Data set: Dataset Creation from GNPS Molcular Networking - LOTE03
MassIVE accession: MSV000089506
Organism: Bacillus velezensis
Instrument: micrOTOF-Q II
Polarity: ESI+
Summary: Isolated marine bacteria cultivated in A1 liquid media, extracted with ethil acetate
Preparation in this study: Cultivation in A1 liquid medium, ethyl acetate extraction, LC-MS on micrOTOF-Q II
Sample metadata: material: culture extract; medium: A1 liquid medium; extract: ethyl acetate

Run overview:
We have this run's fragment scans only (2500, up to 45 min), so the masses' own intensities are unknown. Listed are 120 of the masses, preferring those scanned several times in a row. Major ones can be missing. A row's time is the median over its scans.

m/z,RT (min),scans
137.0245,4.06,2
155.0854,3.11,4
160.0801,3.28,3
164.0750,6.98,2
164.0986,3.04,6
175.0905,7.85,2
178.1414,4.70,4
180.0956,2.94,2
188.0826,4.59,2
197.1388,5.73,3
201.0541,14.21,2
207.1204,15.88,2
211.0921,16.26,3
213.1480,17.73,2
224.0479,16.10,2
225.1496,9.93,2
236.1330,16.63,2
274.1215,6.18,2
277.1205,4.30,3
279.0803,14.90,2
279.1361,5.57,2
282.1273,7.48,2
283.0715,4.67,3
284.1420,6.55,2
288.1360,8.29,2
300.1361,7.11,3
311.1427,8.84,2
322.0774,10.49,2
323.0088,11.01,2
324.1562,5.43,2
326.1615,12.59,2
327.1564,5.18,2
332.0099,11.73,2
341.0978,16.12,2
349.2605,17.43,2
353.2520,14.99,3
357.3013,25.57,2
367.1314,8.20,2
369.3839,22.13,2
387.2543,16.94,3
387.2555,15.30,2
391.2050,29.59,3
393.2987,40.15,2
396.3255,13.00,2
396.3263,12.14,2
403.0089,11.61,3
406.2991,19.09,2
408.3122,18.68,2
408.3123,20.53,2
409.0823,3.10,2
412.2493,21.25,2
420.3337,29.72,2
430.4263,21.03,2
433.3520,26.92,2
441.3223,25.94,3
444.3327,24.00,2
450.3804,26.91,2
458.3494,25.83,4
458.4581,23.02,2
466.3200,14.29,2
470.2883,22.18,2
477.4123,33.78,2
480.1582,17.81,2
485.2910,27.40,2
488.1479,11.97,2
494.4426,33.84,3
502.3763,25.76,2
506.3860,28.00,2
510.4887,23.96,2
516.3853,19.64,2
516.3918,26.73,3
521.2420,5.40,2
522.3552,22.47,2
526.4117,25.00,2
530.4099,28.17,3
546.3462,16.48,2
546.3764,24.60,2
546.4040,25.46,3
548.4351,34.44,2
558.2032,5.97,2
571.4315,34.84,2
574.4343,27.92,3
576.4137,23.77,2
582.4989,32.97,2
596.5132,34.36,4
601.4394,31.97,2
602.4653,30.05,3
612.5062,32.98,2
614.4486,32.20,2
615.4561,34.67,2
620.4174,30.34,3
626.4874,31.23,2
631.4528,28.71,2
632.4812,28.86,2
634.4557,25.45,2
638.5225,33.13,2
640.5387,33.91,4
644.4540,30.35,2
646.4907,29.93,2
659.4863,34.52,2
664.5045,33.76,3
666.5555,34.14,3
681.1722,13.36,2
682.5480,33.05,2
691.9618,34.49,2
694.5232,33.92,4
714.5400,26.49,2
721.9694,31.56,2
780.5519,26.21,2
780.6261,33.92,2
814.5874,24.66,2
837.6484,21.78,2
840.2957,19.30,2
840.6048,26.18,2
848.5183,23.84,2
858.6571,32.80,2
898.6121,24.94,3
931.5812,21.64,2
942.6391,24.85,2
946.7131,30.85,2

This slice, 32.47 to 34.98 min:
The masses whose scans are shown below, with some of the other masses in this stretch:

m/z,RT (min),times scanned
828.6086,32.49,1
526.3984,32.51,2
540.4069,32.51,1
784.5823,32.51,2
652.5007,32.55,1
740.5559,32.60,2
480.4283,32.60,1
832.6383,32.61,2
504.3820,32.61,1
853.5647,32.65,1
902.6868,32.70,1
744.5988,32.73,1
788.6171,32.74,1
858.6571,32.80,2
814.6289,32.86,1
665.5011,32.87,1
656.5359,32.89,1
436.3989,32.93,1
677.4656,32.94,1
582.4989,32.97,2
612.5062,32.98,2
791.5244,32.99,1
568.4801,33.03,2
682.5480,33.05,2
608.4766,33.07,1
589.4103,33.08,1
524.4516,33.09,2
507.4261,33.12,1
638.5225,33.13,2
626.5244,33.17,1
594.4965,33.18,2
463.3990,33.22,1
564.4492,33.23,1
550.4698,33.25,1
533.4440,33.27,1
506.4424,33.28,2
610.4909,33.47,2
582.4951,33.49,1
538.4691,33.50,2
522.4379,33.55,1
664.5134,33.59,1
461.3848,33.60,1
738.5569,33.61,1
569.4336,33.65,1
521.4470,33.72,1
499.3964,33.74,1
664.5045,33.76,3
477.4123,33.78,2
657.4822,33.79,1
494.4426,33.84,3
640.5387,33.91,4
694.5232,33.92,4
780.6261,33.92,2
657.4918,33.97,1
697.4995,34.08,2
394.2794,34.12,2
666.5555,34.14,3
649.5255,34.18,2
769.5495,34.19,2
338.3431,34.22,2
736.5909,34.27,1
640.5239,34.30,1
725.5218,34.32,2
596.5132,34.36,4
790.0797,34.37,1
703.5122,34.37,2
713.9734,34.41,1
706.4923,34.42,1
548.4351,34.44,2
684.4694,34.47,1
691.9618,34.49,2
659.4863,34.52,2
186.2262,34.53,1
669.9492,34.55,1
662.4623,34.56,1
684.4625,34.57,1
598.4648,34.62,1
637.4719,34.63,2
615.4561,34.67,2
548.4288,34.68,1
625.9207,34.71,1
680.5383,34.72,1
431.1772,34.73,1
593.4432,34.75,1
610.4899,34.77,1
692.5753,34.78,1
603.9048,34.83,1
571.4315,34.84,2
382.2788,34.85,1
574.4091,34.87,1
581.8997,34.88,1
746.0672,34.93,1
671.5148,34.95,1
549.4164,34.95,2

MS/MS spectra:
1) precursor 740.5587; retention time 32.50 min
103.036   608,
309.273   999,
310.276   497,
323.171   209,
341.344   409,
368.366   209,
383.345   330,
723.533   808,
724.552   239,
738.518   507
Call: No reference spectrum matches. Formula: undetermined. Losses from the precursor: NH3 to 723.533.

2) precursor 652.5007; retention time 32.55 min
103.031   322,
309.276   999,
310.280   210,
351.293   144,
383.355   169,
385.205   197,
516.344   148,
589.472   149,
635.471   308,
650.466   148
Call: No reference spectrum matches. Formula: undetermined. Losses from the precursor: NH3 to 635.471.

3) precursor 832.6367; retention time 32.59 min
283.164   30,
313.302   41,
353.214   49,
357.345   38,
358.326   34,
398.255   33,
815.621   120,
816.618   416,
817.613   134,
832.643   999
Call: Ion formula probably C42H90NO14+. A better scan would help confirm this.

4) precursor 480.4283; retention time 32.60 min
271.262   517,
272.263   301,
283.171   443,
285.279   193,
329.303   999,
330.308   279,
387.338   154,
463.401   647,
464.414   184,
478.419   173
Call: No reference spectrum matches. Formula: undetermined. Losses from the precursor: NH3 to 463.401.

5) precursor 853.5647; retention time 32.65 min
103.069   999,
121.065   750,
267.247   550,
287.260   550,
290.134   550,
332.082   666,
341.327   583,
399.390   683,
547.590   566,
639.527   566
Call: Ion formula probably C42H86KO14+. This ion alone may not settle the call.

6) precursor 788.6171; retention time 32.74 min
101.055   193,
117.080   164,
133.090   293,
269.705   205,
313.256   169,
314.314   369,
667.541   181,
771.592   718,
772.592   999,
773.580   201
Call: Ion formula probably C40H86NO13+. A better scan would help confirm this.

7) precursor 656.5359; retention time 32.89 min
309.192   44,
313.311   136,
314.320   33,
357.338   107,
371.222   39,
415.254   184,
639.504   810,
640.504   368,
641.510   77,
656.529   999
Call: Ion formula probably C34H74NO10+. Confidence 0.83. Likely class: Organooxygen compounds.
Peak formulas, by exact mass:
m/z 309.192 C14H29O7+
m/z 313.311 C20H41O2+
m/z 357.338 C22H45O3+
m/z 415.254 C18H39O10+
m/z 639.504 C34H71O10+
m/z 640.504 C33H70NO10+
m/z 656.529 C34H74NO10+ precursor

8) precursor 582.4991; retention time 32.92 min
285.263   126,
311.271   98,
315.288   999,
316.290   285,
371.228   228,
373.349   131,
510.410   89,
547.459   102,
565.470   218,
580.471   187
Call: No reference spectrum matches. Formula: undetermined. Losses from the precursor: NH3 to 565.470, H2O + NH3 to 547.459.

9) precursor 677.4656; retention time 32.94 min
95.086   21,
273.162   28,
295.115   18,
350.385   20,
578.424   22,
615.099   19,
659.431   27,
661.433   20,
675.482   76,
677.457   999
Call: Ion formula probably C34H70KO10+. This ion alone may not settle the call.

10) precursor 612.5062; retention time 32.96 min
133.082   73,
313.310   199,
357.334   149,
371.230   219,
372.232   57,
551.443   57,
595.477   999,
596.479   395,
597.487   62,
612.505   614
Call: [M+NH4]+ of C32H66O9; a weak lead is CCCCCCCCCCCCCCCCOCCOCCOCCOCCOCCOCCOCCOCCO or something close to it. Confidence 0.58. Likely class: Organooxygen compounds.
Peak formulas, by exact mass:
m/z 313.310 C20H41O2+
m/z 371.230 C16H35O9+
m/z 595.477 C32H67O9+
m/z 612.505 C32H70NO9+ precursor

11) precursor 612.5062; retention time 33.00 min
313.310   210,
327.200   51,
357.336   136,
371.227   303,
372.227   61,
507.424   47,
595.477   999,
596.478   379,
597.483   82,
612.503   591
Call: Ion formula probably C32H70NO9+. Confidence 0.81.
Peak formulas, by exact mass:
m/z 313.310 C20H41O2+
m/z 327.200 C14H31O8+
m/z 371.227 C16H35O9+
m/z 507.424 C28H59O7+
m/z 595.477 C32H67O9+
m/z 612.503 C32H70NO9+ precursor

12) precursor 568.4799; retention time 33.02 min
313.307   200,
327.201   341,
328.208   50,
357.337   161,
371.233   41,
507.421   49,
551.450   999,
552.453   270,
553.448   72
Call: [M+NH4]+ of C30H62O8; a weak lead is CCCCCCCCCCCCCCCCOCCOCCOCCOCCOCCOCCOCCO or something close to it. Confidence 0.52.
Peak formulas, by exact mass:
m/z 327.201 C14H31O8+
m/z 551.450 C30H63O8+

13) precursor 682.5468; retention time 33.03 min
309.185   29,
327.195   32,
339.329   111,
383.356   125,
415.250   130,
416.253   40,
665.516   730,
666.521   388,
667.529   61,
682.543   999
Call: Ion formula probably C36H76NO10+. Confidence 0.84.
Peak formulas, by exact mass:
m/z 309.185 C21H25O2+
m/z 327.195 C21H27O3+
m/z 339.329 C22H43O2+
m/z 665.516 C36H73O10+
m/z 666.521 C35H72NO10+
m/z 682.543 C36H76NO10+ precursor

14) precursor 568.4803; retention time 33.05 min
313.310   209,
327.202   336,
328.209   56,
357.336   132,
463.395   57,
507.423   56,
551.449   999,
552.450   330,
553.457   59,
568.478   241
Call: [M+NH4]+ of C30H62O8; a weak lead is CCCCCCCCCCCCCCCCOCCOCCOCCOCCOCCOCCOCCO or something close to it. Confidence 0.52.
Peak formulas, by exact mass:
m/z 327.202 C14H31O8+
m/z 507.423 C28H59O7+
m/z 551.449 C30H63O8+
m/z 568.478 C30H66NO8+ precursor

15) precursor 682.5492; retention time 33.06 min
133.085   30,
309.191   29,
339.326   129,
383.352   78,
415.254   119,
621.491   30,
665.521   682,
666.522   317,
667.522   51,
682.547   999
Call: Ion C36H76NO10+, likely [M+NH4]+ of C36H72O10; structure open. Confidence 0.84.
Structure candidates for C36H72O10 [M+NH4]+, most likely first:
CCCCCCCCC=CCCCCCCCCOCCOCCOCCOCCOCCOCCOCCOCCOCCO: 0.45
CCCCCCCCCCCCCCCCCCCC(=O)OCCOCCOCCOCCOCCOCCOCCOCCO (in silico): 0.04
none of these: 0.51
Peak formulas, by exact mass:
m/z 309.191 C14H29O7+
m/z 339.326 C22H43O2+
m/z 415.254 C18H39O10+
m/z 621.491 C34H69O9+
m/z 665.521 C36H73O10+
m/z 682.547 C36H76NO10+ precursor

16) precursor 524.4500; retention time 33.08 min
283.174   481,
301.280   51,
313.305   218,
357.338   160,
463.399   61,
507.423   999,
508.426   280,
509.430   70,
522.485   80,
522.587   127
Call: [M+NH4]+ of C28H58O7; a weak lead is CCCCCCCCCCCCCCCCOCCOCCOCCOCCOCCOCCO or something close to it. Confidence 0.51.
Peak formulas, by exact mass:
m/z 283.174 C12H27O7+
m/z 463.399 C26H55O6+
m/z 507.423 C28H59O7+

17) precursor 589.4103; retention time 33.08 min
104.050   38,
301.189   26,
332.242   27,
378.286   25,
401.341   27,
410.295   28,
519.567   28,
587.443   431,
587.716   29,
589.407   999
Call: Elutes with scan 12, and together they fit one molecule, C30H62O8, as [M+NH4]+ there and [M+K]+ here. The ion is then C30H62KO8+.

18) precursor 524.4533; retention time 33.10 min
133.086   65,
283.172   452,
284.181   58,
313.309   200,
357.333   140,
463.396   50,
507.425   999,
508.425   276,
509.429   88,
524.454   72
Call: Composition C28H62NO7+; not identified further. Confidence 1.00. Likely class: Organooxygen compounds.
Peak formulas, by exact mass:
m/z 507.425 C28H59O7+
m/z 508.425 C27H58NO7+
m/z 524.454 C28H62NO7+ precursor

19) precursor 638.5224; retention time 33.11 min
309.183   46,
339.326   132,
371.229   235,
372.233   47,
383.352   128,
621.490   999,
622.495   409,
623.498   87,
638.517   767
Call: Ion C34H72NO9+, likely [M+NH4]+ of C34H68O9; structure open. Confidence 0.87.
Structure candidates for C34H68O9 [M+NH4]+, most likely first:
CCCCCCCCC=CCCCCCCCCOCCOCCOCCOCCOCCOCCOCCOCCO: 0.40
none of these: 0.60
Peak formulas, by exact mass:
m/z 339.326 C22H43O2+
m/z 371.229 C16H35O9+
m/z 621.490 C34H69O9+
m/z 638.517 C34H72NO9+ precursor

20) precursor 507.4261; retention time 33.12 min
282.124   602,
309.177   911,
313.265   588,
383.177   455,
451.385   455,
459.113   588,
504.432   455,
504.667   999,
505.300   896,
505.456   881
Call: Appears at about the same time as scan 16, and the two masses fit one molecule, C28H58O7, as [M+NH4]+ there and [M+H]+ here. That would make the ion C28H59O7+.

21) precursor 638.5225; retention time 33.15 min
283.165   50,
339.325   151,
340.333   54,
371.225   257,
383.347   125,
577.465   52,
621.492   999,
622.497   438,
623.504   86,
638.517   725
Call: Ion C34H72NO9+, likely [M+NH4]+ of C34H68O9; structure open. Confidence 0.87.
Structure candidates for C34H68O9 [M+NH4]+, most likely first:
CCCCCCCCC=CCCCCCCCCOCCOCCOCCOCCOCCOCCOCCOCCO: 0.40
none of these: 0.60
Peak formulas, by exact mass:
m/z 339.325 C22H43O2+
m/z 371.225 C16H35O9+
m/z 577.465 C32H65O8+
m/z 621.492 C34H69O9+
m/z 638.517 C34H72NO9+ precursor

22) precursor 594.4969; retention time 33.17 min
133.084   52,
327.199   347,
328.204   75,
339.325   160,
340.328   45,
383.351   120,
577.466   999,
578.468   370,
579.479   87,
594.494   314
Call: Ion formula probably C32H68NO8+. Confidence 0.71.
Peak formulas, by exact mass:
m/z 327.199 C14H31O8+
m/z 577.466 C32H65O8+
m/z 594.494 C32H68NO8+ precursor

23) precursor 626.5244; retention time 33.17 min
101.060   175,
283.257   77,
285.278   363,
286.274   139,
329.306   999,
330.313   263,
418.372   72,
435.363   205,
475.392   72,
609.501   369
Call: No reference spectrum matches. Candidate ion formulas, none certain: C39H68N3O3+ 0.12.

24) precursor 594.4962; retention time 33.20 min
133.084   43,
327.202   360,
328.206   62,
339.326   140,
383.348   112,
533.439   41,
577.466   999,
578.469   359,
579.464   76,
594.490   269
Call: [M+NH4]+ of C32H64O8; a weak lead is CCCCCCCCC=CCCCCCCCCOCCOCCOCCOCCOCCOCCOCCO or something close to it. Confidence 0.56.
Peak formulas, by exact mass:
m/z 327.202 C14H31O8+
m/z 533.439 C30H61O7+
m/z 577.466 C32H65O8+
m/z 594.490 C32H68NO8+ precursor

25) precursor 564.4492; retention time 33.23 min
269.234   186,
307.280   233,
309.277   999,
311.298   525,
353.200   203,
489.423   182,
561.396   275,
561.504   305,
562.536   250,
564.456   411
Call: Ion formula probably C30H62NO8+.

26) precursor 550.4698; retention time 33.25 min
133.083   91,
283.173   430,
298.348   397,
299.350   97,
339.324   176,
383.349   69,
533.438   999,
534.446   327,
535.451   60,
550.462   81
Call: Ion formula probably C30H64NO7+. A better scan would help confirm this. Confidence 0.84.
Peak formulas, by exact mass:
m/z 283.173 C12H27O7+
m/z 298.348 C20H44N+
m/z 533.438 C30H61O7+

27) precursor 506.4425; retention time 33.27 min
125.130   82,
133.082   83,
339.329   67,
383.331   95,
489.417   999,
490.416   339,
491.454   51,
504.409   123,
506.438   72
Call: Ion C28H60NO6+, likely [M+NH4]+ of C28H56O6; structure open. A better scan would help confirm this. Confidence 0.79.
Structure candidates for C28H56O6 [M+NH4]+, most likely first:
CCCCCCCCC=CCCCCCCCCOCCOCCOCCOCCOCCO: 0.37
none of these: 0.63
Peak formulas, by exact mass:
m/z 489.417 C28H57O6+
m/z 506.438 C28H60NO6+ precursor

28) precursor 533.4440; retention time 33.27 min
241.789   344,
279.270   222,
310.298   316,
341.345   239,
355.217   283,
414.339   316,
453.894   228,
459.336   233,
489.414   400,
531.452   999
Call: Ion formula probably C30H61O7+. This ion alone may not settle the call. Some main peaks are unassigned, so the spectrum may be mixed.

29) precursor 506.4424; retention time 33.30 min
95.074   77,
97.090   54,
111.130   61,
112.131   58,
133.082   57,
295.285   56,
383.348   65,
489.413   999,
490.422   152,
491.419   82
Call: Ion C28H60NO6+, likely [M+NH4]+ of C28H56O6; structure open. A better scan would help confirm this. Confidence 0.82.
Structure candidates for C28H56O6 [M+NH4]+, most likely first:
CCCCCCCCC=CCCCCCCCCOCCOCCOCCOCCOCCO: 0.41
none of these: 0.59
Peak formulas, by exact mass:
m/z 489.413 C28H57O6+

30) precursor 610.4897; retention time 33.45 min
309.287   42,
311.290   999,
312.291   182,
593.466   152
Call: Composition C32H68NO9+; not identified further. A better scan would help confirm this. Some main peaks are unassigned, so the spectrum may be mixed.

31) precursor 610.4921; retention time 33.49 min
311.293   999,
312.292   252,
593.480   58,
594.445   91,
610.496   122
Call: Composition C32H68NO9+; not identified further. Confidence 0.94. Likely class: Fatty Acyls. A better scan would help confirm this.
Peak formulas, by exact mass:
m/z 311.293 C20H39O2+
m/z 312.292 C19H38NO2+
m/z 610.496 C32H68NO9+ precursor

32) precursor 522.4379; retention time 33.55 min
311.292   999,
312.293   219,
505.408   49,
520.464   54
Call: Composition C28H60NO7+; not identified further. Some main peaks are unassigned, so the spectrum may be mixed.

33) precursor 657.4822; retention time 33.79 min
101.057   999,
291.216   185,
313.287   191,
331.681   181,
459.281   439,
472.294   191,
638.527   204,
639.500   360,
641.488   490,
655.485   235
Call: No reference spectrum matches. Formula: undetermined.

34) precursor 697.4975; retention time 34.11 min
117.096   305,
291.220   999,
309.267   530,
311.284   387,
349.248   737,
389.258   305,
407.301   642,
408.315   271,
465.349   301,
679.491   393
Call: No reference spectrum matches. Candidate ion formulas, none certain: C45H65N2O4+ 0.36.

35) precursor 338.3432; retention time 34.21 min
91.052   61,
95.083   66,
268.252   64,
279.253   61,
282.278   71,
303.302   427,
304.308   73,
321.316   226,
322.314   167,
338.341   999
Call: Ion formula probably C22H44NO+. A better scan would help confirm this.

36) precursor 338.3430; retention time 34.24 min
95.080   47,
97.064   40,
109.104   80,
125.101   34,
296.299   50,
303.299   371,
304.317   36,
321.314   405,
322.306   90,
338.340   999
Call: Ion formula probably C22H44NO+.

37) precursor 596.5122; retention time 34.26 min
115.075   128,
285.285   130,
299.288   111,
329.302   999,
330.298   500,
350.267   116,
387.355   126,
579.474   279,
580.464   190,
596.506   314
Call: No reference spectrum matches. Formula: undetermined.

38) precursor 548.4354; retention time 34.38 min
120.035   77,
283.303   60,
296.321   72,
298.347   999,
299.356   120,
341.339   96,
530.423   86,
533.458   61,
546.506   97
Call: Ion formula probably C33H58NO5+. Confidence 0.68.
Peak formulas, by exact mass:
m/z 298.347 C20H44N+
m/z 530.423 C33H56NO4+

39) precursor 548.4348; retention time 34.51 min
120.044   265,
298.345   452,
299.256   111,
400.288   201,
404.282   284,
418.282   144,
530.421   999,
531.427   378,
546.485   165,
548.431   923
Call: Ion formula probably C33H58NO5+. Confidence 0.65.
Peak formulas, by exact mass:
m/z 120.044 C7H6NO+
m/z 298.345 C20H44N+
m/z 404.282 C24H38NO4+
m/z 530.421 C33H56NO4+
m/z 548.431 C33H58NO5+ precursor

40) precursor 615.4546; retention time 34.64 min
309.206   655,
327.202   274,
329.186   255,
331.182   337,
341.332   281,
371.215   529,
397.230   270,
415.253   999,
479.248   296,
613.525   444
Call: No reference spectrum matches. Formula: undetermined.

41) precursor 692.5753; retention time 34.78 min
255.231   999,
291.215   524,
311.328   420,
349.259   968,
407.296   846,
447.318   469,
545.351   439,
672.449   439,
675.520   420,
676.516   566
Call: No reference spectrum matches. Formula: undetermined.

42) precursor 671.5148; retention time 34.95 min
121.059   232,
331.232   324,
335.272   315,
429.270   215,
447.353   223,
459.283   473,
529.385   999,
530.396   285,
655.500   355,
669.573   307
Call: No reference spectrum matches. Formula: undetermined.

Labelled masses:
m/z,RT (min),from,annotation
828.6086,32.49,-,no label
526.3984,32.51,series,"probably a PEG-type polymer or detergent, one of a series 44.026 Da apart in neutral mass"
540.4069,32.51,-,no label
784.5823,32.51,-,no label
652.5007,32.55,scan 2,no label
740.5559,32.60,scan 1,no label
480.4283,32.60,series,"probably a PEG-type polymer or detergent, one of a series 44.026 Da apart in neutral mass"
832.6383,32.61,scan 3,tentatively C42H90NO14+
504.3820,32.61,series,"probably a PEG-type polymer or detergent, one of a series 44.026 Da apart in neutral mass"
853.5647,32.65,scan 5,tentatively C42H86KO14+
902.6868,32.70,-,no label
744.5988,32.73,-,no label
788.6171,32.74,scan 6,tentatively C40H86NO13+
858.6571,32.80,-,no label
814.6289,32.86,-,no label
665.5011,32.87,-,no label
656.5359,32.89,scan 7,"tentatively C34H74NO10+, in a PEG-type series, so probably a contaminant"
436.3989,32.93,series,"probably a PEG-type polymer or detergent, one of a series 44.026 Da apart in neutral mass"
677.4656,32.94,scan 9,tentatively C34H70KO10+
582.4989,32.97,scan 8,no label
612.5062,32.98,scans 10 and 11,"tentatively CCCCCCCCCCCCCCCCOCCOCCOCCOCCOCCOCCOCCOCCO or an isomer, C32H66O9 [M+NH4]+, usually a lab contaminant"
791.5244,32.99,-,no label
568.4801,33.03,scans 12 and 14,"tentatively CCCCCCCCCCCCCCCCOCCOCCOCCOCCOCCOCCOCCO or an isomer, C30H62O8 [M+NH4]+, usually a lab contaminant"
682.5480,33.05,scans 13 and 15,probably C36H72O10 [M+NH4]+
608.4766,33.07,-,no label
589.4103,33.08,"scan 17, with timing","probably [M+K]+ of the molecule that gives 568.4801 (tentatively CCCCCCCCCCCCCCCCOCCOCCOCCOCCOCCOCCOCCO or an isomer), usually a lab contaminant"
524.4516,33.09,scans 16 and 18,"tentatively CCCCCCCCCCCCCCCCOCCOCCOCCOCCOCCOCCO or an isomer, C28H58O7 [M+NH4]+, usually a lab contaminant"
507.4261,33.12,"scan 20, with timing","probably [M+H]+ of the molecule that gives 524.4516 (tentatively CCCCCCCCCCCCCCCCOCCOCCOCCOCCOCCOCCO or an isomer), usually a lab contaminant"
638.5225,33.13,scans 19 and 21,probably C34H68O9 [M+NH4]+
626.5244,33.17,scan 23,no label
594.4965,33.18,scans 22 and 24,"tentatively CCCCCCCCC=CCCCCCCCCOCCOCCOCCOCCOCCOCCOCCO or an isomer, C32H64O8 [M+NH4]+, usually a lab contaminant"
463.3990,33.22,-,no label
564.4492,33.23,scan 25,tentatively C30H62NO8+
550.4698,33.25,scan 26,tentatively C30H64NO7+
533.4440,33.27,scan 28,tentatively C30H61O7+ (the spectrum may be mixed)
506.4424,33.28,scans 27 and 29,probably C28H56O6 [M+NH4]+
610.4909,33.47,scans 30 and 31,probably C32H68NO9+ (the spectrum may be mixed)
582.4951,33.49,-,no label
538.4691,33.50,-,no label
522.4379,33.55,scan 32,probably C28H60NO7+ (the spectrum may be mixed)
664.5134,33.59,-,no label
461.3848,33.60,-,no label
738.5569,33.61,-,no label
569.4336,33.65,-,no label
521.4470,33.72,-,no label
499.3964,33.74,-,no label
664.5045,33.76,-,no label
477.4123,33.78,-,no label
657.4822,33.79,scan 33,no label
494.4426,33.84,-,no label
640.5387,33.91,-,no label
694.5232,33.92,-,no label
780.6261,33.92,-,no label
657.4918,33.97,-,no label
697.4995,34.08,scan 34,no label
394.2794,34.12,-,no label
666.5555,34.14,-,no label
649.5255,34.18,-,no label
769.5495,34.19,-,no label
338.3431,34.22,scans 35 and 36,tentatively C22H44NO+
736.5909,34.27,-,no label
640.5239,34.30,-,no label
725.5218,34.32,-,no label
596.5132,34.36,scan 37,no label
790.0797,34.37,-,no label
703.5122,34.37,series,"probably a PEG-type polymer or detergent, one of a series 44.026 Da apart in neutral mass"
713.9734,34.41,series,"probably a PEG-type polymer or detergent, one of a series 44.026 Da apart in neutral mass"
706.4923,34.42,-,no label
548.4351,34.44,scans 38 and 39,tentatively C33H58NO5+
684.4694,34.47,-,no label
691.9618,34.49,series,"probably a PEG-type polymer or detergent, one of a series 44.026 Da apart in neutral mass"
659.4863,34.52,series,"probably a PEG-type polymer or detergent, one of a series 44.026 Da apart in neutral mass"
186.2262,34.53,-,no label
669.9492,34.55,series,"probably a PEG-type polymer or detergent, one of a series 44.026 Da apart in neutral mass"
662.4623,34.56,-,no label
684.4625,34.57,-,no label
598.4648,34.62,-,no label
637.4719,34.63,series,"probably a PEG-type polymer or detergent, one of a series 44.026 Da apart in neutral mass"
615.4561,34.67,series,"probably a PEG-type polymer or detergent, one of a series 44.026 Da apart in neutral mass"
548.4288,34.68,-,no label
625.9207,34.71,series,"probably a PEG-type polymer or detergent, one of a series 44.026 Da apart in neutral mass"
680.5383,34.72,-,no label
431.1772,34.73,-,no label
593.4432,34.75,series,"probably a PEG-type polymer or detergent, one of a series 44.026 Da apart in neutral mass"
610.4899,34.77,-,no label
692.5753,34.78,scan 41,no label
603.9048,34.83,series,"probably a PEG-type polymer or detergent, one of a series 44.026 Da apart in neutral mass"
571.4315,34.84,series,"probably a PEG-type polymer or detergent, one of a series 44.026 Da apart in neutral mass"
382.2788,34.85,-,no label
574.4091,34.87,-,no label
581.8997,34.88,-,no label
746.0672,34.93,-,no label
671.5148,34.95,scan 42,no label
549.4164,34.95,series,"probably a PEG-type polymer or detergent, one of a series 44.026 Da apart in neutral mass"

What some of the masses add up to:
- At 33.03 min, 2 masses probably come from one molecule, tentatively CCCCCCCCCCCCCCCCOCCOCCOCCOCCOCCOCCOCCO or an isomer (C30H62O8), usually a lab contaminant: 568.4801 [M+NH4]+ and 589.4103 [M+K]+.
- At 33.09 min, 2 masses probably come from one molecule, tentatively CCCCCCCCCCCCCCCCOCCOCCOCCOCCOCCOCCO or an isomer (C28H58O7), usually a lab contaminant: 524.4516 [M+NH4]+ and 507.4261 [M+H]+.